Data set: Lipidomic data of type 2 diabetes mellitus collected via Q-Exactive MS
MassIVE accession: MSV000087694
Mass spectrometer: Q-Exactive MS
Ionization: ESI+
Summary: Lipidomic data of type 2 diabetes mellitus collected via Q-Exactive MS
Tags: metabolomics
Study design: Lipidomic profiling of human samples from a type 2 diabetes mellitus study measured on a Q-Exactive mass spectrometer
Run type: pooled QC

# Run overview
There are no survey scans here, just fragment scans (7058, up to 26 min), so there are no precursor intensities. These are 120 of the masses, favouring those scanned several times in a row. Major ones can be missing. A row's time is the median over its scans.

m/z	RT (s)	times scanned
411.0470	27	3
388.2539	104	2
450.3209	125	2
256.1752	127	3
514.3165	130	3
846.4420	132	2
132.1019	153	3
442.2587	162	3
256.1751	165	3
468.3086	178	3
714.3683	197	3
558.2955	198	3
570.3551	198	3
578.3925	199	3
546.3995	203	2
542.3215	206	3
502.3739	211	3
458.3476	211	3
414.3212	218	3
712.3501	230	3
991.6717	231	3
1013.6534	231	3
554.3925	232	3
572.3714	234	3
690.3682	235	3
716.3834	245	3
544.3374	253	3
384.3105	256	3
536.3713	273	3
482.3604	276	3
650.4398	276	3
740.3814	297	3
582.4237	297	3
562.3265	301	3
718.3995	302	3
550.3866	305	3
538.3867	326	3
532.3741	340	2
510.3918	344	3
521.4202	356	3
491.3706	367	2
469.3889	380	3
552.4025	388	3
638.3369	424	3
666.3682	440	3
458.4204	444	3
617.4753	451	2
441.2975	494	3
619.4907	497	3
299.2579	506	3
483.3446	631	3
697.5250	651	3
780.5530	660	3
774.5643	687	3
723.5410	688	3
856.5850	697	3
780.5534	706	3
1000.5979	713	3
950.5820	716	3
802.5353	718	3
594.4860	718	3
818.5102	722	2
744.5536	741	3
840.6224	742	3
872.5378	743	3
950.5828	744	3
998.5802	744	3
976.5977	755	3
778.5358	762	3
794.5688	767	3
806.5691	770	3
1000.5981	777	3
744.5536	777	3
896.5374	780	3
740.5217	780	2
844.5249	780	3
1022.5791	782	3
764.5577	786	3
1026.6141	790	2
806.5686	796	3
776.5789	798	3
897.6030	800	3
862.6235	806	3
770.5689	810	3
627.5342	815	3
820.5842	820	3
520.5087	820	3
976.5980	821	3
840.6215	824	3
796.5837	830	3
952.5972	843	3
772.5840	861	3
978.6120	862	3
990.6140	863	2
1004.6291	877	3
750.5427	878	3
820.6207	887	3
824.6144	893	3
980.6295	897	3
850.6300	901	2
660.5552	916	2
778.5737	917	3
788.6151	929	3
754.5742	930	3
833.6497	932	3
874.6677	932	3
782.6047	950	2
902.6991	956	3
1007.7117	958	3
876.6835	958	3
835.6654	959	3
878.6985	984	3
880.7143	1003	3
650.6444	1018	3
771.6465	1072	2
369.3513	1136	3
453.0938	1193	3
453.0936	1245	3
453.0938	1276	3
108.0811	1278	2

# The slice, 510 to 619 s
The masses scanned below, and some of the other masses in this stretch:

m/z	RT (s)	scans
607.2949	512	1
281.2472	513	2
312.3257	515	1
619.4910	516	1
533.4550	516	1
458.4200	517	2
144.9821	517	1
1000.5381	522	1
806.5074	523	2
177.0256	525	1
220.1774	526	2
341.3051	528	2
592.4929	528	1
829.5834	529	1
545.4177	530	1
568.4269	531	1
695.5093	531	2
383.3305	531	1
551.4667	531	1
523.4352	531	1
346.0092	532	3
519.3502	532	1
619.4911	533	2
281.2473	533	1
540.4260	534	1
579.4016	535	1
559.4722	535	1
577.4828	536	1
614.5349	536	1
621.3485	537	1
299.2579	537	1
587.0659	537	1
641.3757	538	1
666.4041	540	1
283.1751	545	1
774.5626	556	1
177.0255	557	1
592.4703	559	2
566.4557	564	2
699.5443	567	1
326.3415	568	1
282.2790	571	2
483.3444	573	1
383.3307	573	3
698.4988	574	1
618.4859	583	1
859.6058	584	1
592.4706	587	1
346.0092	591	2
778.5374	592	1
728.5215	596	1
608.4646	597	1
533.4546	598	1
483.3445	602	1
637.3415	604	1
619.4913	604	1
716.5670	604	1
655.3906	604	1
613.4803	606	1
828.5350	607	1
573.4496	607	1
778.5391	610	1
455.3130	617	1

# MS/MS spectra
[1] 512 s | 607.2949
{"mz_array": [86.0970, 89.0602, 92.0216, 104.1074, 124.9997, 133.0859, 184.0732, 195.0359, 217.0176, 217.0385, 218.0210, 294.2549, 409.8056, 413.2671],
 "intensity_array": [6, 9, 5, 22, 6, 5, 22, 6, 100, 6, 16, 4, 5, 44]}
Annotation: Fragments with one fitting formula: 133.0859 C6H13O3+, 104.1074 C5H14NO+, 89.0602 C4H9O2+, 86.0970 C5H12N+. Often a marker: 104.1074 (choline); isomers are possible. No confident formula. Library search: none.

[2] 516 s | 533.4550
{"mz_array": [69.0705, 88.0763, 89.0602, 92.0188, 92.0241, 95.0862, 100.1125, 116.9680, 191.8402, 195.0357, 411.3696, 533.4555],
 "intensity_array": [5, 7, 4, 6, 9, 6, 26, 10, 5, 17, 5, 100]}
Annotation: Composition C32H62NaO4+; not identified further. This ion alone may not settle the call.

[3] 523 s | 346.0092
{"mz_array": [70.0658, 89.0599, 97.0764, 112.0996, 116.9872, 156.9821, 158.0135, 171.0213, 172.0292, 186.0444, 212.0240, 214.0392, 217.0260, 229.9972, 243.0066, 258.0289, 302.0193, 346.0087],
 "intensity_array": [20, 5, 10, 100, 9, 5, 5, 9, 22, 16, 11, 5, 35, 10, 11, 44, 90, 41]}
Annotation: Precursor loses CO2 to 302.0193. Fragments with one fitting formula: 97.0764 C5H9N2+, 89.0599 C4H9O2+, 70.0658 C4H8N+. Often a marker: 70.0658 (proline immonium); isomers are possible. No confident formula. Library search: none.

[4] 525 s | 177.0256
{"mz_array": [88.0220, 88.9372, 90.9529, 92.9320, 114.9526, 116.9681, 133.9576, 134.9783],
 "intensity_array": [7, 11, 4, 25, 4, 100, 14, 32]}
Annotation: Likely inorganic or metal-containing ion.

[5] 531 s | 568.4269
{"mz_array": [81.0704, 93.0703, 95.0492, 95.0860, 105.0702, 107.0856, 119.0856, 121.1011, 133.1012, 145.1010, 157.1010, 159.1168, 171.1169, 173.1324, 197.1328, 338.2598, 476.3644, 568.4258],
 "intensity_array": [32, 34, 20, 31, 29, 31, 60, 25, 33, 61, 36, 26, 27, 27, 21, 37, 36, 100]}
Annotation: Fragments with one fitting formula: 171.1169 C13H15+, 159.1168 C12H15+, 133.1012 C10H13+, 121.1011 C9H13+, 119.0856 C9H11+, 107.0856 C8H11+, 105.0702 C8H9+, 95.0860 C7H11+, 95.0492 C6H7O+, 93.0703 C7H9+, 81.0704 C6H9+. No confident formula. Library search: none.

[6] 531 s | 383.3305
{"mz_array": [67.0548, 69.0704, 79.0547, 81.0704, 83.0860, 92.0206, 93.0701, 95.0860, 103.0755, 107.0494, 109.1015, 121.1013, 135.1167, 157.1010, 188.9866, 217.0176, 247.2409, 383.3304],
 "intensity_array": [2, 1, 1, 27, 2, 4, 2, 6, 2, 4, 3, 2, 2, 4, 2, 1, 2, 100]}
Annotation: Likely formula C27H42O ([M+H]+, ion C27H43O+). Class: Steroids and steroid derivatives.
Assigned peaks: 67.0548 = C5H7+ | 69.0704 = C5H9+ | 79.0547 = C6H7+ | 81.0704 = C6H9+ | 83.0860 = C6H11+ | 93.0701 = C7H9+ | 95.0860 = C7H11+ | 107.0494 = C7H7O+ | 109.1015 = C8H13+ | 121.1013 = C9H13+ | 135.1167 = C10H15+ | 157.1010 = C12H13+ | 383.3304 = C27H43O+ (precursor)
Possible structures for C27H42O [M+H]+ (probability): 3,5-cholestadien-7-one, CC(C)CCCC(C)C1CCC2C3C(=O)C=C4C=CCCC4(C)C3CCC12C 38% | CC(C)CCCC(C)C1CCC2C3=CC=C4CC(=O)CCC4(C)C3CCC21C 13% | CC(C)CCCC(C)C1CCC2C3C(C=O)=C4C=CCCC4(C)C3CCC12C 6% | CC(C)CCCC(C)C1CCC2C3CC(=O)C4=CC=CCC4(C)C3CCC12C 3% | other 40%

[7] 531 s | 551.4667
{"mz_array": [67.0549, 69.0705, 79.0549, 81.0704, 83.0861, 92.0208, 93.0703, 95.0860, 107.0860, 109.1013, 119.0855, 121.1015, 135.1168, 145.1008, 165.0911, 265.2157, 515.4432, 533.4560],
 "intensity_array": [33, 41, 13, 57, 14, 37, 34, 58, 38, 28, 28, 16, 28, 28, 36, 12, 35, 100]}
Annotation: Fragments with one fitting formula: 135.1168 C10H15+, 121.1015 C9H13+, 119.0855 C9H11+, 109.1013 C8H13+, 107.0860 C8H11+, 95.0860 C7H11+, 93.0703 C7H9+, 83.0861 C6H11+, 81.0704 C6H9+, 79.0549 C6H7+, 69.0705 C5H9+, 67.0549 C5H7+. No confident formula. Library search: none.

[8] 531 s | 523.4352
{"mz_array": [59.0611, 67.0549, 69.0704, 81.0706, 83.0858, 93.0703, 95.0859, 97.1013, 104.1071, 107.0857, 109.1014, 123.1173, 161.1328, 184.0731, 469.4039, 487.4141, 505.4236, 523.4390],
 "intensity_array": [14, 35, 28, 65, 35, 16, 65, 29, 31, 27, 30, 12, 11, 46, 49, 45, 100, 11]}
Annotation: Precursor loses 3 H2O to 469.4039. Fragments with one fitting formula: 161.1328 C12H17+, 123.1173 C9H15+, 109.1014 C8H13+, 107.0857 C8H11+, 104.1071 C5H14NO+, 97.1013 C7H13+, 95.0859 C7H11+, 93.0703 C7H9+, 83.0858 C6H11+, 81.0706 C6H9+, 69.0704 C5H9+, 67.0549 C5H7+. Often a marker: 104.1071 (choline); isomers are possible. No confident formula. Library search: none.

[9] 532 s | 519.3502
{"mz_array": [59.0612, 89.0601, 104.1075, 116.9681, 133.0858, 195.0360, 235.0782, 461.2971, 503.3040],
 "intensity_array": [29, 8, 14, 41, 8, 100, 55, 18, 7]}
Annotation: Fragments with one fitting formula: 133.0858 C6H13O3+, 104.1075 C5H14NO+, 89.0601 C4H9O2+. No confident formula. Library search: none.

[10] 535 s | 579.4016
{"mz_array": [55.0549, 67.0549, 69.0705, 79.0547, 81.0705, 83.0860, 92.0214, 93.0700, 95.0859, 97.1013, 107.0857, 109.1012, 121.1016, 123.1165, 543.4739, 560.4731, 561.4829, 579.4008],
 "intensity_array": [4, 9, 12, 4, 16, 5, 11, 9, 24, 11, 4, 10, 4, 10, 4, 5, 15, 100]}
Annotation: Fragments with one fitting formula: 121.1016 C9H13+, 109.1012 C8H13+, 107.0857 C8H11+, 97.1013 C7H13+, 95.0859 C7H11+, 93.0700 C7H9+, 83.0860 C6H11+, 81.0705 C6H9+, 79.0547 C6H7+, 69.0705 C5H9+, 67.0549 C5H7+. No confident formula. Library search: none.

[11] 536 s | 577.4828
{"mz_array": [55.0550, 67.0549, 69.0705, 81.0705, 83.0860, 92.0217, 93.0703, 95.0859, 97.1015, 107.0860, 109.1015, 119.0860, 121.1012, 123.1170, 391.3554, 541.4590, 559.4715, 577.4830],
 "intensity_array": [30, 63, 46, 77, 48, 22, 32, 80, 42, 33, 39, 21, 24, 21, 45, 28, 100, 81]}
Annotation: Tentative composition C36H65O5+. This spectrum alone may not be enough to confirm it.
Assigned peaks: 55.0550 = C4H7+ | 67.0549 = C5H7+ | 69.0705 = C5H9+ | 81.0705 = C6H9+ | 83.0860 = C6H11+ | 93.0703 = C7H9+ | 95.0859 = C7H11+ | 97.1015 = C7H13+ | 107.0860 = C8H11+ | 109.1015 = C8H13+ | 119.0860 = C9H11+ | 121.1012 = C9H13+ | 123.1170 = C9H15+ | 577.4830 = C36H65O5+ (precursor)

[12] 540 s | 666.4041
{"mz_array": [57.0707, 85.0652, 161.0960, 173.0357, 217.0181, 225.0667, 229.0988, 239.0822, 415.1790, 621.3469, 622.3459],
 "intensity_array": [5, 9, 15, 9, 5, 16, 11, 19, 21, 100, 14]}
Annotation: Precursor loses C2H7N to 621.3469. Fragments with one fitting formula: 85.0652 C5H9O+. No confident formula. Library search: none.

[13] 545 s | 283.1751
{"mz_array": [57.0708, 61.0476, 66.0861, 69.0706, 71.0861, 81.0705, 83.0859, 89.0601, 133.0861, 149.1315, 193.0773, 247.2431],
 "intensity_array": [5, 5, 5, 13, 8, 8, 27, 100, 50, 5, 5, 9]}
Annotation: [M+H]+ of C12H26O7; probably Hexaethylene glycol, OCCOCCOCCOCCOCCOCCO or a near isomer.
Assigned peaks: 57.0708 = C4H9+ | 69.0706 = C5H9+ | 71.0861 = C5H11+ | 81.0705 = C6H9+ | 83.0859 = C6H11+ | 89.0601 = C4H9O2+ | 133.0861 = C6H13O3+
Possible structures for C12H26O7 [M+H]+ (probability): Hexaethylene glycol, OCCOCCOCCOCCOCCOCCO 45% | other 55%

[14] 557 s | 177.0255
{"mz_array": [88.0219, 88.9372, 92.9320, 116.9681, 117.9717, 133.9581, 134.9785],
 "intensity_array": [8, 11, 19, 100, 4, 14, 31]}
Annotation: Likely inorganic or metal-containing ion.

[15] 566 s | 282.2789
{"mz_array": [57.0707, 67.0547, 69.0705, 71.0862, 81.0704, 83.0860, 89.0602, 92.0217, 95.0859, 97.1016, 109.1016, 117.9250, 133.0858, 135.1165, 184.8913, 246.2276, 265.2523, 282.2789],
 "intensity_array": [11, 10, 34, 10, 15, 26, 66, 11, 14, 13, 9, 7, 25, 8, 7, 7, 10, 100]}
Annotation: Composition C18H36NO+; not identified further. Class: Fatty Acyls. Possibly formed in the source.
Assigned peaks: 57.0707 = C4H9+ | 67.0547 = C5H7+ | 69.0705 = C5H9+ | 71.0862 = C5H11+ | 81.0704 = C6H9+ | 83.0860 = C6H11+ | 95.0859 = C7H11+ | 97.1016 = C7H13+ | 109.1016 = C8H13+ | 135.1165 = C10H15+ | 282.2789 = C18H36NO+ (precursor)

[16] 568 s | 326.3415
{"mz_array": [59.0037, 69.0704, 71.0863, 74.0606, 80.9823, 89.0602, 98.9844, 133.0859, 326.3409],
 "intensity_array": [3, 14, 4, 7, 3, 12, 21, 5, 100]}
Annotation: Composition C21H44NO+; not identified further. A better scan would help confirm this.

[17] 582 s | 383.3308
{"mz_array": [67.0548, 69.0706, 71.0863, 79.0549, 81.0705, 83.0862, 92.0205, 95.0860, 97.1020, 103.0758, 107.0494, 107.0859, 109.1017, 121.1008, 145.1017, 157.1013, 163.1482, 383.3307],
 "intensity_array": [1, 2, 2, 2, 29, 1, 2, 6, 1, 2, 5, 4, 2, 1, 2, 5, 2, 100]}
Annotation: [M+H]+ of C27H42O; a weak lead is 3,5-cholestadien-7-one, CC(C)CCCC(C)C1CCC2C3C(=O)C=C4C=CCCC4(C)C3CCC12C or something close to it. Class: Steroids and steroid derivatives.
Assigned peaks: 67.0548 = C5H7+ | 69.0706 = C5H9+ | 71.0863 = C5H11+ | 79.0549 = C6H7+ | 81.0705 = C6H9+ | 83.0862 = C6H11+ | 95.0860 = C7H11+ | 97.1020 = C7H13+ | 107.0494 = C7H7O+ | 107.0859 = C8H11+ | 109.1017 = C8H13+ | 121.1008 = C9H13+ | 145.1017 = C11H13+ | 157.1013 = C12H13+ | 163.1482 = C12H19+ | 383.3307 = C27H43O+ (precursor)
Possible structures for C27H42O [M+H]+ (probability): 3,5-cholestadien-7-one, CC(C)CCCC(C)C1CCC2C3C(=O)C=C4C=CCCC4(C)C3CCC12C 41% | CC(C)CCCC(C)C1CCC2C3=CC=C4CC(=O)CCC4(C)C3CCC21C 20% | CC(C)CCCC(C)C1CCC2C3=CC(=O)C4CC=CCC4(C)C3CCC21C 6% | other 33%

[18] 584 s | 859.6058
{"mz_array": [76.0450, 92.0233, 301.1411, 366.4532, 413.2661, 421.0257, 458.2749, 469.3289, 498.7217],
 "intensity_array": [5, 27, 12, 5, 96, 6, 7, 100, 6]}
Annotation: [2M+Na]+ of C26H42O4; a weak lead is Diisononyl phthalate, CC(C)CCCCCCOC(=O)c1ccccc1C(=O)OCCCCCCC(C)C or something close to it. Class: Benzene and substituted derivatives. This ion alone may not settle the call.
Assigned peaks: 301.1411 = C16H22NaO4+ | 413.2661 = C24H38NaO4+ | 469.3289 = C28H46NaO4+

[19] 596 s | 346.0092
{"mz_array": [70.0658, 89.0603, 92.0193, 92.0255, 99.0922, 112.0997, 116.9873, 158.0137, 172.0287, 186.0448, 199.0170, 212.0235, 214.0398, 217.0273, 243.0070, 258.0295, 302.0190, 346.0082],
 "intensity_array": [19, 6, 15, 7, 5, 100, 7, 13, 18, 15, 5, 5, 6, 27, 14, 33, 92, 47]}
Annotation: Fragments with one fitting formula: 99.0922 C5H11N2+, 89.0603 C4H9O2+, 70.0658 C4H8N+. Often a marker: 70.0658 (proline immonium); isomers are possible. No confident formula. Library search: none.

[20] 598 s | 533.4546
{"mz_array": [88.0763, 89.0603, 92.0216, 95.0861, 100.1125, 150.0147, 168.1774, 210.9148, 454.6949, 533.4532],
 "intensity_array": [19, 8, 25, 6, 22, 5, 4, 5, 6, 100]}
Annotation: Composition C32H62NaO4+; not identified further. This ion alone may not settle the call.

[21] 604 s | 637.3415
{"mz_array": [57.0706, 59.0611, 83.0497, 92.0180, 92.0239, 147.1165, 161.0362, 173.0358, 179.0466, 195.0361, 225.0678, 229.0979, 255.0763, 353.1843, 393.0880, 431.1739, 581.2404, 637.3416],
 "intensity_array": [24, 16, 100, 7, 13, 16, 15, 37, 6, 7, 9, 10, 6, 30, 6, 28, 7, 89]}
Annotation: Fragments with one fitting formula: 83.0497 C5H7O+. No confident formula. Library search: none.

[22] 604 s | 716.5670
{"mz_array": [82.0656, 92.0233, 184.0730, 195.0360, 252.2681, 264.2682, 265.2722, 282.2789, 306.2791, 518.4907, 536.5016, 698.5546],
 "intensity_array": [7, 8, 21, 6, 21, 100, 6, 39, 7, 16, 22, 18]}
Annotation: Composition C40H78NO9+; not identified further.

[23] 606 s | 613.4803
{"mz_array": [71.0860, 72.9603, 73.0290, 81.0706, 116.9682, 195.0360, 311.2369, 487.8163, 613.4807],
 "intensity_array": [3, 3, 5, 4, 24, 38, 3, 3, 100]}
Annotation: Fragments with one fitting formula: 81.0706 C6H9+, 73.0290 C3H5O2+, 71.0860 C5H11+. No confident formula. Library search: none.

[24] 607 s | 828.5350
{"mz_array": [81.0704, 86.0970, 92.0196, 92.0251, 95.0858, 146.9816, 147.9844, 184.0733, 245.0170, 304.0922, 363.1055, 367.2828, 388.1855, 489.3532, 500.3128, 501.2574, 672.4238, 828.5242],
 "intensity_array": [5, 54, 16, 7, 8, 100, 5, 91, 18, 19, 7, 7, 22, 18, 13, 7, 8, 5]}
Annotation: Fragments with one fitting formula: 95.0858 C7H11+, 86.0970 C5H12N+, 81.0704 C6H9+. No confident formula. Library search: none.

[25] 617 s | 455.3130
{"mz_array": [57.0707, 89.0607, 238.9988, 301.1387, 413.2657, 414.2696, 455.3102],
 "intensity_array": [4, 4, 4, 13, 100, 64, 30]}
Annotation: Tentative composition C27H44NaO4+.

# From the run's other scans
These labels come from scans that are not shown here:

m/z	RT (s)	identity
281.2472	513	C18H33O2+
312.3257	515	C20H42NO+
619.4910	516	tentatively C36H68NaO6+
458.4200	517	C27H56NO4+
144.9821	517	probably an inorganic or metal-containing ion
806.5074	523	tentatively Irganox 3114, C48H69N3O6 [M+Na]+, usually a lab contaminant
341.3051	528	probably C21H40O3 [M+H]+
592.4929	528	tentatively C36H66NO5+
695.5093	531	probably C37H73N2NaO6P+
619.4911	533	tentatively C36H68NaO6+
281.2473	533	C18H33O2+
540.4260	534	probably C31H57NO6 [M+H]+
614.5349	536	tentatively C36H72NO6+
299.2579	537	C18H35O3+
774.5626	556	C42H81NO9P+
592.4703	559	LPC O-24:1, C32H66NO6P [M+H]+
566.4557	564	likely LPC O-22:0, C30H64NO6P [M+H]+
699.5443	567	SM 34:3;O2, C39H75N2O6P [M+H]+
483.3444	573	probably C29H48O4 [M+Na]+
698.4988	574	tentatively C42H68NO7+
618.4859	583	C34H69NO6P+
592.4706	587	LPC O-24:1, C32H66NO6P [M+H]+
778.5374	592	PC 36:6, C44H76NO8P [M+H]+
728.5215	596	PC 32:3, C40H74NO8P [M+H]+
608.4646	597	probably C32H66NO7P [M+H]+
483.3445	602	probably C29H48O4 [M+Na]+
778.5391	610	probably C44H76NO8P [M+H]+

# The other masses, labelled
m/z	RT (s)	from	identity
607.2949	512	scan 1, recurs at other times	no label (perhaps background, or a peak's tail)
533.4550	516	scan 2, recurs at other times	probably C32H62NaO4+ (perhaps background, or a peak's tail)
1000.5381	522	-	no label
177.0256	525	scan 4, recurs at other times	probably an inorganic or metal-containing ion (perhaps background, or a peak's tail)
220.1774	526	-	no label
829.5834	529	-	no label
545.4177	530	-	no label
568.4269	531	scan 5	no label
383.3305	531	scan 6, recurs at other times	probably C27H42O [M+H]+ (perhaps background, or a peak's tail)
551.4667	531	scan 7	no label
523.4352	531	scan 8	no label
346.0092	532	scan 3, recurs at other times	no label (perhaps background, or a peak's tail)
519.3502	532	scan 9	no label
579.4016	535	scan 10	no label
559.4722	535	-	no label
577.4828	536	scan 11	tentatively C36H65O5+
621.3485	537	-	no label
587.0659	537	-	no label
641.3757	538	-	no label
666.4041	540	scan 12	no label
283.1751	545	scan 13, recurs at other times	likely Hexaethylene glycol or an isomer, C12H26O7 [M+H]+, usually a lab contaminant (perhaps background, or a peak's tail)
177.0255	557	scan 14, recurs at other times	probably an inorganic or metal-containing ion (perhaps background, or a peak's tail)
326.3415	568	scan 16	probably C21H44NO+
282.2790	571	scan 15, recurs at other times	C18H36NO+ (perhaps background, or a peak's tail)
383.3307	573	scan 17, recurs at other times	tentatively 3,5-cholestadien-7-one or an isomer, C27H42O [M+H]+ (perhaps background, or a peak's tail)
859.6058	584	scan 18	tentatively Diisononyl phthalate or an isomer, C26H42O4 [2M+Na]+, usually a lab contaminant
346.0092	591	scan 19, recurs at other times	no label (perhaps background, or a peak's tail)
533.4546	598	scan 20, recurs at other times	probably C32H62NaO4+ (perhaps background, or a peak's tail)
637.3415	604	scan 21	no label
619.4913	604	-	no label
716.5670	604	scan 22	probably C40H78NO9+
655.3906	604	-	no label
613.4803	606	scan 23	no label
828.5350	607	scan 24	no label
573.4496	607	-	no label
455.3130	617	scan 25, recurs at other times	tentatively C27H44NaO4+ (perhaps background, or a peak's tail)